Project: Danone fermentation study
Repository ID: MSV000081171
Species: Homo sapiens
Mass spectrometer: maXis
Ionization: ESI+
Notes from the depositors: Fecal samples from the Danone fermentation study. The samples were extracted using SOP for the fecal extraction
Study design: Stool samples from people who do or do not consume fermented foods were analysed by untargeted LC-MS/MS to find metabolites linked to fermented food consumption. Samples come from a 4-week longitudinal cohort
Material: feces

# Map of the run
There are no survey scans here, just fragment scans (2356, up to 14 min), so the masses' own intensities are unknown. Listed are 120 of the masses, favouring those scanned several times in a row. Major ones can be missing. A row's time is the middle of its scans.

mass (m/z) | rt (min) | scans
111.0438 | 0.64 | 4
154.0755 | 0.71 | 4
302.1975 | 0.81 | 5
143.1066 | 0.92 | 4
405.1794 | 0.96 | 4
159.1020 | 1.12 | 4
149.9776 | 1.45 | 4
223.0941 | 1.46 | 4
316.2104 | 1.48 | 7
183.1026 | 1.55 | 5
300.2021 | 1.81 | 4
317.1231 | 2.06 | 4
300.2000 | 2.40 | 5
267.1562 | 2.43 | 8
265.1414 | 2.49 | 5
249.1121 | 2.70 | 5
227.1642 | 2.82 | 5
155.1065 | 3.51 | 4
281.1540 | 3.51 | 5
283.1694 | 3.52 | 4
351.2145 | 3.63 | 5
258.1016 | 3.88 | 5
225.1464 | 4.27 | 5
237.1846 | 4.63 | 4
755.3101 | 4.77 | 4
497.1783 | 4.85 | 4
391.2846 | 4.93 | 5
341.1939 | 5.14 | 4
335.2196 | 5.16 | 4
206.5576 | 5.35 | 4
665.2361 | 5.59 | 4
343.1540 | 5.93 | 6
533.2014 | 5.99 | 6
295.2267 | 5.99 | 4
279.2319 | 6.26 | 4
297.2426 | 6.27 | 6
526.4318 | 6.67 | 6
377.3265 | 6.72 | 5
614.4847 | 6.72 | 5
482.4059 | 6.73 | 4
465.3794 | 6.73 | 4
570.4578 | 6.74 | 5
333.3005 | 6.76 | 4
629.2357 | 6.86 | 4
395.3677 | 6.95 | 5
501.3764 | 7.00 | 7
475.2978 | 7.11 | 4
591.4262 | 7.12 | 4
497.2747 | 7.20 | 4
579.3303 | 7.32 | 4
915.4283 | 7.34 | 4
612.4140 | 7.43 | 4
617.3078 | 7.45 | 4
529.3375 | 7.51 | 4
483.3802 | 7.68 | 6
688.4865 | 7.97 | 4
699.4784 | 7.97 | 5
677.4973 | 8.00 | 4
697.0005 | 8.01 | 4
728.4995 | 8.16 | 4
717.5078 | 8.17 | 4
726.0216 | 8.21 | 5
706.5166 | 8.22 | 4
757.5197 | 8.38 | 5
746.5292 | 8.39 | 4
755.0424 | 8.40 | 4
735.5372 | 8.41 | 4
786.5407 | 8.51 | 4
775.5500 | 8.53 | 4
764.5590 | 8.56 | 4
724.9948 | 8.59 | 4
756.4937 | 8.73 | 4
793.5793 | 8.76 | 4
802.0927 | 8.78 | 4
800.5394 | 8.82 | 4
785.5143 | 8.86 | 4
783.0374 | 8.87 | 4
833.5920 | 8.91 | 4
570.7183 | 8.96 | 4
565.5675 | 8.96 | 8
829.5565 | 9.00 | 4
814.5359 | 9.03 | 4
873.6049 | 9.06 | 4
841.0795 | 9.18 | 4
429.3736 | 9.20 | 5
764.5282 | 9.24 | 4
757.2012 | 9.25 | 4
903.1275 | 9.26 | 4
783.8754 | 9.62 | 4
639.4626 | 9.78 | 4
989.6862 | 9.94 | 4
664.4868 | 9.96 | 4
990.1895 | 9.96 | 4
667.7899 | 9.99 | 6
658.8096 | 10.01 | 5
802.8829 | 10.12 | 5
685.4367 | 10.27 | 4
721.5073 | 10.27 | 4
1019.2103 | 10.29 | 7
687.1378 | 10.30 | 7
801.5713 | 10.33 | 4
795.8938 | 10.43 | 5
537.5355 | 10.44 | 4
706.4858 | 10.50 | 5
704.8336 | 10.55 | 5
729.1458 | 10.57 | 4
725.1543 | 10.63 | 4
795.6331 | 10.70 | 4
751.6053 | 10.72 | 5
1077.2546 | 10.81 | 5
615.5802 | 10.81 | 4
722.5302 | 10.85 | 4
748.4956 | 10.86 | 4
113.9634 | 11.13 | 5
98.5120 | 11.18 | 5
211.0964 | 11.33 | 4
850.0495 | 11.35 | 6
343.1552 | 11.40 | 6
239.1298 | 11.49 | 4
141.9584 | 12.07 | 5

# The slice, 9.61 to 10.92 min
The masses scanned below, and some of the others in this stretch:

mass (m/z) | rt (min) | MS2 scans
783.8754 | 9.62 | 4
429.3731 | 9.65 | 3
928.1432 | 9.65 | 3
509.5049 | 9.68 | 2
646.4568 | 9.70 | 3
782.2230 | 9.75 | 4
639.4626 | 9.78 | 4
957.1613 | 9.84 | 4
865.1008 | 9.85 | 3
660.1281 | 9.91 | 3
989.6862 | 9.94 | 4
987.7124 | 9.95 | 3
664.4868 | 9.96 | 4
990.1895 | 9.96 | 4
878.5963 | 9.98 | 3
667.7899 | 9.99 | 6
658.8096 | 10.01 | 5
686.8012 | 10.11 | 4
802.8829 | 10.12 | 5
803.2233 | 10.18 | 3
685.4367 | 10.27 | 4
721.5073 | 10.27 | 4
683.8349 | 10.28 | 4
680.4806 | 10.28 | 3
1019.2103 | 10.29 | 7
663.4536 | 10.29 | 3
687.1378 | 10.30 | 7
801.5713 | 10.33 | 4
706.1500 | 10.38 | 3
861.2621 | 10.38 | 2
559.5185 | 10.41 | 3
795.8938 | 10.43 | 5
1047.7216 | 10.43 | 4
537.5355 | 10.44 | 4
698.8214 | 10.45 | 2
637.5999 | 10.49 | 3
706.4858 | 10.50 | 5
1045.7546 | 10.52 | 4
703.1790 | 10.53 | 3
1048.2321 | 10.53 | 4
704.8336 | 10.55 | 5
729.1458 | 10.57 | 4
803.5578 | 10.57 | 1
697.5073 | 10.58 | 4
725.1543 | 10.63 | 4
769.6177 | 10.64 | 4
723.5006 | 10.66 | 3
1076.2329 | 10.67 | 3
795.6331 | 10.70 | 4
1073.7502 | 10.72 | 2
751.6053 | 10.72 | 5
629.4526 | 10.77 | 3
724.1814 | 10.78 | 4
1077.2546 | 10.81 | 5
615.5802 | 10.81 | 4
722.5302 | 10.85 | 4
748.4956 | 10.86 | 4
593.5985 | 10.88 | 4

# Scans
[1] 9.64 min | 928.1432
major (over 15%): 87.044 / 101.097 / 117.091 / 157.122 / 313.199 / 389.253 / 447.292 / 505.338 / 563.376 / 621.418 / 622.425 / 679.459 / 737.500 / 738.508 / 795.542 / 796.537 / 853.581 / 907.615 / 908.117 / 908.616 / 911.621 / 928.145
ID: Low-mass fragments fit 117.091 C6H13O2+, 101.097 C6H13O+, 87.044 C4H7O2+.

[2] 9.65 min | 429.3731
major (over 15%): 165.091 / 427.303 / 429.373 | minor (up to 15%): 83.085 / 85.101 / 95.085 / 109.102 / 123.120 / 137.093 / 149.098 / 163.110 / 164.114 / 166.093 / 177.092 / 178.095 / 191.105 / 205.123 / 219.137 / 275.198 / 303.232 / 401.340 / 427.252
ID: Composition C29H49O2+; not identified further. A better scan would help confirm this.

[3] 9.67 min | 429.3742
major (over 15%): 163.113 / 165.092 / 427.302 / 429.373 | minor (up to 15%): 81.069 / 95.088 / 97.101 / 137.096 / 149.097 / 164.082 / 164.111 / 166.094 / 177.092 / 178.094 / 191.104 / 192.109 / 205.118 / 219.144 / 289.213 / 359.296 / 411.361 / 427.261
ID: Composition C29H49O2+; not identified further. A better scan would help confirm this.

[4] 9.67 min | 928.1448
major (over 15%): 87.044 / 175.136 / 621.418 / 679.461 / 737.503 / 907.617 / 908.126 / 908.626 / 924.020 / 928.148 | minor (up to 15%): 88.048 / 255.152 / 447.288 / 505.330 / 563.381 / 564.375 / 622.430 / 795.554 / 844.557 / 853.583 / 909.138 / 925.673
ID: Low-mass fragments fit 87.044 C4H7O2+.

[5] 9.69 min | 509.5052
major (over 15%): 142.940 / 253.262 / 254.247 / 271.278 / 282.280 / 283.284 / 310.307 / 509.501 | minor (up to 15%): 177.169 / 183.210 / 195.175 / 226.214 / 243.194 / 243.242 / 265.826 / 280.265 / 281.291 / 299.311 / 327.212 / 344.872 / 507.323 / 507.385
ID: Ion formula probably C32H65N2O2+.

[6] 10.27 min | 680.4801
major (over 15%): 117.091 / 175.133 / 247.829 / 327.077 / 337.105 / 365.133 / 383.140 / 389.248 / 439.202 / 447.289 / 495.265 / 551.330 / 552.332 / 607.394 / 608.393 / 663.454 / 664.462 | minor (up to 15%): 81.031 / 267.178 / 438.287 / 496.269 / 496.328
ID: Likely Tris(2,4-di-tert-butylphenyl)phosphate, CC(C)(C)c1ccc(OP(=O)(Oc2ccc(C(C)(C)C)cc2C(C)(C)C)Oc2ccc(C(C)(C)C)cc2C(C)(C)C)c(C(C)(C)C)c1 (C42H63O4P, [M+NH4]+). (p = 0.76).
Structure candidates for C42H63O4P [M+NH4]+, most likely first: 0.76 Tris(2,4-di-tert-butylphenyl)phosphate, CC(C)(C)c1ccc(OP(=O)(Oc2ccc(C(C)(C)C)cc2C(C)(C)C)Oc2ccc(C(C)(C)C)cc2C(C)(C)C)c(C(C)(C)C)c1; 0.24 something else
Assigned peaks: m/z 327.077 C18H16O4P+; m/z 383.140 C22H24O4P+; m/z 438.287 C25H43O4P+•; m/z 439.202 C26H32O4P+; m/z 495.265 C30H40O4P+ (C12H27N lost); m/z 551.330 C34H48O4P+ (C8H19N lost); m/z 607.394 C38H56O4P+ (C4H11N lost); m/z 663.454 C42H64O4P+ (NH3 lost); m/z 664.462 C42H65O4P+•

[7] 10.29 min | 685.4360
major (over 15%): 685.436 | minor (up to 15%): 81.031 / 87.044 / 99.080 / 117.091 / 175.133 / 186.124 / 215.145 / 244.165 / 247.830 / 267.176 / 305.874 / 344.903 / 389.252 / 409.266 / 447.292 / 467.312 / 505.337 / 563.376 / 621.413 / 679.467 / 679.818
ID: Elutes with scan 6, and together they fit one molecule, C42H63O4P, as [M+NH4]+ there and [M+Na]+ here. That would make the ion C42H63NaO4P+.

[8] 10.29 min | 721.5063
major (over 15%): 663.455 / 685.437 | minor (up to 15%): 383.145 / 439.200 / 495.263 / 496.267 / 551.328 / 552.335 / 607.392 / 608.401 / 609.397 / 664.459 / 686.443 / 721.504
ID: Ion formula probably C44H70N2O4P+. This ion alone may not settle the call. Much of the strong signal is not assigned to this ion.

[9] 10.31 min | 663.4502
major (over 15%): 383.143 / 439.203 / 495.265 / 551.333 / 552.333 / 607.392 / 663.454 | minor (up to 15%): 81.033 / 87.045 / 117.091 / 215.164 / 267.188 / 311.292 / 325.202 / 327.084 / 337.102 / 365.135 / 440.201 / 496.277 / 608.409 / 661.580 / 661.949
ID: Elutes with scan 6, and together they fit one molecule, C42H63O4P, as [M+NH4]+ there and [M+H]+ here. The ion is then C42H64O4P+.

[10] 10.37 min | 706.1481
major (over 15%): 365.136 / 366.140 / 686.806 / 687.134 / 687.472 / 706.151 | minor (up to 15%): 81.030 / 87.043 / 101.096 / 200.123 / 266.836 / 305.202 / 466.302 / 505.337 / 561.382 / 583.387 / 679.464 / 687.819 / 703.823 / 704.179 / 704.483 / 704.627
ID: Low-mass fragments fit 101.096 C6H13O+, 87.043 C4H7O2+.

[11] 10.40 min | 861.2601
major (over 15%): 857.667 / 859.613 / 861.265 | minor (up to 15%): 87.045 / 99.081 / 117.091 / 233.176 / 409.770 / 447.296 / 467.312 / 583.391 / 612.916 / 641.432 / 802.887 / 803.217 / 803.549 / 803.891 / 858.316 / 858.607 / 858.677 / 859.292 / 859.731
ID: Low-mass fragments fit 99.081 C6H11O+, 87.045 C4H7O2+.

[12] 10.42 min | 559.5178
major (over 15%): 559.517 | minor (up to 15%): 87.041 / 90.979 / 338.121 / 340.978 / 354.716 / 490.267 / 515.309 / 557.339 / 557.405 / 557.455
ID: Composition C34H68N2NaO2+; not identified further. This ion alone may not settle the call.

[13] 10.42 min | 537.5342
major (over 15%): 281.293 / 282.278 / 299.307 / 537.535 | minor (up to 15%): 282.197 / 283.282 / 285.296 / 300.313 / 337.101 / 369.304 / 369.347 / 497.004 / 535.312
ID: Tentatively N-[2-(hexadecanoylamino)ethyl]hexadecanamide, CCCCCCCCCCCCCCCC(=O)NCCNC(=O)CCCCCCCCCCCCCCC or a related isomer (C34H68N2O2, [M+H]+). A better scan would help confirm this. (p = 0.70).
Assigned peaks: m/z 282.278 C18H36NO+; m/z 299.307 C18H39N2O+; m/z 537.535 C34H69N2O2+ precursor

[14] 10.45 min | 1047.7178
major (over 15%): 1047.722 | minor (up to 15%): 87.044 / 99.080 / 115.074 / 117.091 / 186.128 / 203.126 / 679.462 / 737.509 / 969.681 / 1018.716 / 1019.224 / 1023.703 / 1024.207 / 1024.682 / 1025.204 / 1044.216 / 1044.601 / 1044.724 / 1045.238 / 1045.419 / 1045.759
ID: Low-mass fragments fit 87.044 C4H7O2+.

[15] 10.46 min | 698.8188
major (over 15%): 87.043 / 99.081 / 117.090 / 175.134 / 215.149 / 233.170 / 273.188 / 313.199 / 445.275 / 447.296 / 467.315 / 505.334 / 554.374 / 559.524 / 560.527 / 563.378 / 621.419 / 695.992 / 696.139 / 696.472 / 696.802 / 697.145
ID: Low-mass fragments fit 99.081 C6H11O+, 87.043 C4H7O2+.

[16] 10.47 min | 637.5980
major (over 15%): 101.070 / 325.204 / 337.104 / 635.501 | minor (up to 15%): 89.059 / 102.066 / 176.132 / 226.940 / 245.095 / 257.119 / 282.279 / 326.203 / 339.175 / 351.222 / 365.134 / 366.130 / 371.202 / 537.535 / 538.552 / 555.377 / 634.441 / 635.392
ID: Reads as inorganic or metal-containing ion. A better scan would help confirm this. (p = 0.77)

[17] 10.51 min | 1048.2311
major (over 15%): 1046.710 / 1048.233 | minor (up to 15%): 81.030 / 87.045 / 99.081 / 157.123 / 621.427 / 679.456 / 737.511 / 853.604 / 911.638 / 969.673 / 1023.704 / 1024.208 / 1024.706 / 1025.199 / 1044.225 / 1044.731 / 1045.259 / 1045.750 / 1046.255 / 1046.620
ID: Low-mass fragments fit 99.081 C6H11O+, 87.045 C4H7O2+.

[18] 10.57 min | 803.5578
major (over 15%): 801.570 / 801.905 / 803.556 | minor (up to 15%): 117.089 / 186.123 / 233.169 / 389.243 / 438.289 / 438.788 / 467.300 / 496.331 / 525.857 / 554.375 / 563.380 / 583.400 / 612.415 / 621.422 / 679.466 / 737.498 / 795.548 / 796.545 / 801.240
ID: No confident match or formula.

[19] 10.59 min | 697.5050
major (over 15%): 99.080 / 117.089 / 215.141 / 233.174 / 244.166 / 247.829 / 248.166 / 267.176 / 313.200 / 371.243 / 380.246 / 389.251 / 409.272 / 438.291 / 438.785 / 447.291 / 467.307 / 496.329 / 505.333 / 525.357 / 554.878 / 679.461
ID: No confident match or formula.

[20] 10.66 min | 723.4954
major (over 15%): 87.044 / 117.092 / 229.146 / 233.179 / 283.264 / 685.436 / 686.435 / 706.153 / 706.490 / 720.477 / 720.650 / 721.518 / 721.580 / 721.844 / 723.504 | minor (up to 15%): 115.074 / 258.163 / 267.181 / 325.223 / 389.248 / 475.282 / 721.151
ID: Low-mass fragments fit 87.044 C4H7O2+.

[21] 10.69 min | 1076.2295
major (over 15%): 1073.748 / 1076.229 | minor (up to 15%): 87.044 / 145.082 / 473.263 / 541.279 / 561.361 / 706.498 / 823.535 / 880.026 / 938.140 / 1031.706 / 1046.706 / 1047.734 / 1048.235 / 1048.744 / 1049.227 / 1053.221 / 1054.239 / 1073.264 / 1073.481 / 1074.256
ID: Mass differences fit CO to 1048.235. Low-mass fragments fit 87.044 C4H7O2+.

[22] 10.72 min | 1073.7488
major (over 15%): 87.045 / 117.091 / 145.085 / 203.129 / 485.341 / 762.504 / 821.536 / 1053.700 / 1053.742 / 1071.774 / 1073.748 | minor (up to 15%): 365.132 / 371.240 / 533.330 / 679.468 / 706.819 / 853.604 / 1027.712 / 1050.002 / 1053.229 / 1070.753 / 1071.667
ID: Mass differences fit HF to 1053.742, C2H6O to 1027.712. Low-mass fragments fit 87.045 C4H7O2+.

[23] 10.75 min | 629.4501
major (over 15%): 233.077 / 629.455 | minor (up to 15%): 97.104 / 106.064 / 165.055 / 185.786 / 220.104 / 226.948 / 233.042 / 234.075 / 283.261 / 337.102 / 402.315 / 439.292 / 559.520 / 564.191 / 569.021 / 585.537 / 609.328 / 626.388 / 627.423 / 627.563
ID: Ion formula probably C37H61N2O6+. A better scan would help confirm this.

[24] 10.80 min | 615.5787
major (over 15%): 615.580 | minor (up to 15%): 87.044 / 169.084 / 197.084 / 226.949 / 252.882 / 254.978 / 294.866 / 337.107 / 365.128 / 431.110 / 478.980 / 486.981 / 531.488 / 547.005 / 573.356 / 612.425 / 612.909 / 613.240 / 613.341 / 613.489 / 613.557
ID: Ion formula probably C38H76N2NaO2+. This ion alone may not settle the call.

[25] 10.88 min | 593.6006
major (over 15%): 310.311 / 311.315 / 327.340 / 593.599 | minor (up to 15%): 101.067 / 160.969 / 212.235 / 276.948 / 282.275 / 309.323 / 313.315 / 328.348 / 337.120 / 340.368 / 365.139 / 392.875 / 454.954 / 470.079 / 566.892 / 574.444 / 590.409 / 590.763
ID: Tentatively CCCCCCCCCCCCCCCCCC(=O)NCCNC(=O)CCCCCCCCCCCCCCCCC or a related isomer (C38H76N2O2, [M+H]+). A better scan would help confirm this. (p = 0.66).
Assigned peaks: m/z 310.311 C20H40NO+; m/z 593.599 C38H77N2O2+ precursor

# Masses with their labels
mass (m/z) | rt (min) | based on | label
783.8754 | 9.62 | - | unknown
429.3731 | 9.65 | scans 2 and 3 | probably C29H49O2+
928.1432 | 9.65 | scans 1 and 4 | unknown
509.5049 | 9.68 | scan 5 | tentatively C32H65N2O2+
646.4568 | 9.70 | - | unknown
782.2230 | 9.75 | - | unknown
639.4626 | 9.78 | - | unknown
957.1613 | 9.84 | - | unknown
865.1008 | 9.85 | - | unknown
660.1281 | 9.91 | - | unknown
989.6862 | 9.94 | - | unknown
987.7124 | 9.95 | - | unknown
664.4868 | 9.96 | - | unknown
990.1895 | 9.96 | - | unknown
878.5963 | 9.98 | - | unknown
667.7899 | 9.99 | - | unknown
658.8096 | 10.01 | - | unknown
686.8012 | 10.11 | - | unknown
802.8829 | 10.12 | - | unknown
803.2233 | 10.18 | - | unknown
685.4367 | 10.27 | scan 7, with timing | probably [M+Na]+ of the molecule that gives 680.4806 (likely Tris(2,4-di-tert-butylphenyl)phosphate), usually a lab contaminant
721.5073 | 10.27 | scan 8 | tentatively C44H70N2O4P+ (the spectrum may be mixed)
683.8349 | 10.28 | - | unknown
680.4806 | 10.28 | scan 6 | likely Tris(2,4-di-tert-butylphenyl)phosphate, C42H63O4P [M+NH4]+, usually a lab contaminant
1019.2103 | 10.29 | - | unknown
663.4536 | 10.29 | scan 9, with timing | probably [M+H]+ of the molecule that gives 680.4806 (likely Tris(2,4-di-tert-butylphenyl)phosphate), usually a lab contaminant
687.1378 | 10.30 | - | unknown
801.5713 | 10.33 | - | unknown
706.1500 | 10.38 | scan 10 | unknown
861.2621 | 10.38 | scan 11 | unknown
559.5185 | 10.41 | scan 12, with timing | probably [M+Na]+ of the molecule that gives 537.5355 (tentatively N-[2-(hexadecanoylamino)ethyl]hexadecanamide or an isomer), usually a lab contaminant
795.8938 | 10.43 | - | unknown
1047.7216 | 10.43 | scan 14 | unknown
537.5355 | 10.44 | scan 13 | tentatively N-[2-(hexadecanoylamino)ethyl]hexadecanamide or an isomer, C34H68N2O2 [M+H]+, usually a lab contaminant
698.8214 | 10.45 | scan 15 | unknown
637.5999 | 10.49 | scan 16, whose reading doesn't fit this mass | unknown
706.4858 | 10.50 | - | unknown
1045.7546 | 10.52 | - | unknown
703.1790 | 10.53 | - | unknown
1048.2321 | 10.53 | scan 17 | unknown
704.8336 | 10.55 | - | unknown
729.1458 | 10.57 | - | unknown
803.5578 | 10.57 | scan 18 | unknown
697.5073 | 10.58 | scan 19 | unknown
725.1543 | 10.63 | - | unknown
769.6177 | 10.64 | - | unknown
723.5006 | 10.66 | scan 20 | unknown
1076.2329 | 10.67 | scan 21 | unknown
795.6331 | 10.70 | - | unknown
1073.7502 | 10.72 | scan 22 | unknown
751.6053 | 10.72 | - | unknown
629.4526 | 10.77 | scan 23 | tentatively C37H61N2O6+
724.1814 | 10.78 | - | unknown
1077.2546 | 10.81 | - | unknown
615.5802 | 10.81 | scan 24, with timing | probably [M+Na]+ of the molecule that gives 593.5985 (C38H76N2O2), usually a lab contaminant
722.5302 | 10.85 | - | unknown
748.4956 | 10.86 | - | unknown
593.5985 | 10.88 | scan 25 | tentatively CCCCCCCCCCCCCCCCCC(=O)NCCNC(=O)CCCCCCCCCCCCCCCCC or an isomer, C38H76N2O2 [M+H]+, usually a lab contaminant

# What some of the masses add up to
- At 10.28 min, 3 masses probably come from one molecule, likely Tris(2,4-di-tert-butylphenyl)phosphate (C42H63O4P), usually a lab contaminant: 680.4806 [M+NH4]+, 663.4536 [M+H]+ and 685.4367 [M+Na]+.
- At 10.44 min, 2 masses probably come from one molecule, tentatively N-[2-(hexadecanoylamino)ethyl]hexadecanamide or an isomer (C34H68N2O2), usually a lab contaminant: 537.5355 [M+H]+ and 559.5185 [M+Na]+.
- At 10.88 min, 2 masses probably come from one molecule, tentatively CCCCCCCCCCCCCCCCCC(=O)NCCNC(=O)CCCCCCCCCCCCCCCCC or an isomer (C38H76N2O2), usually a lab contaminant: 593.5985 [M+H]+ and 615.5802 [M+Na]+.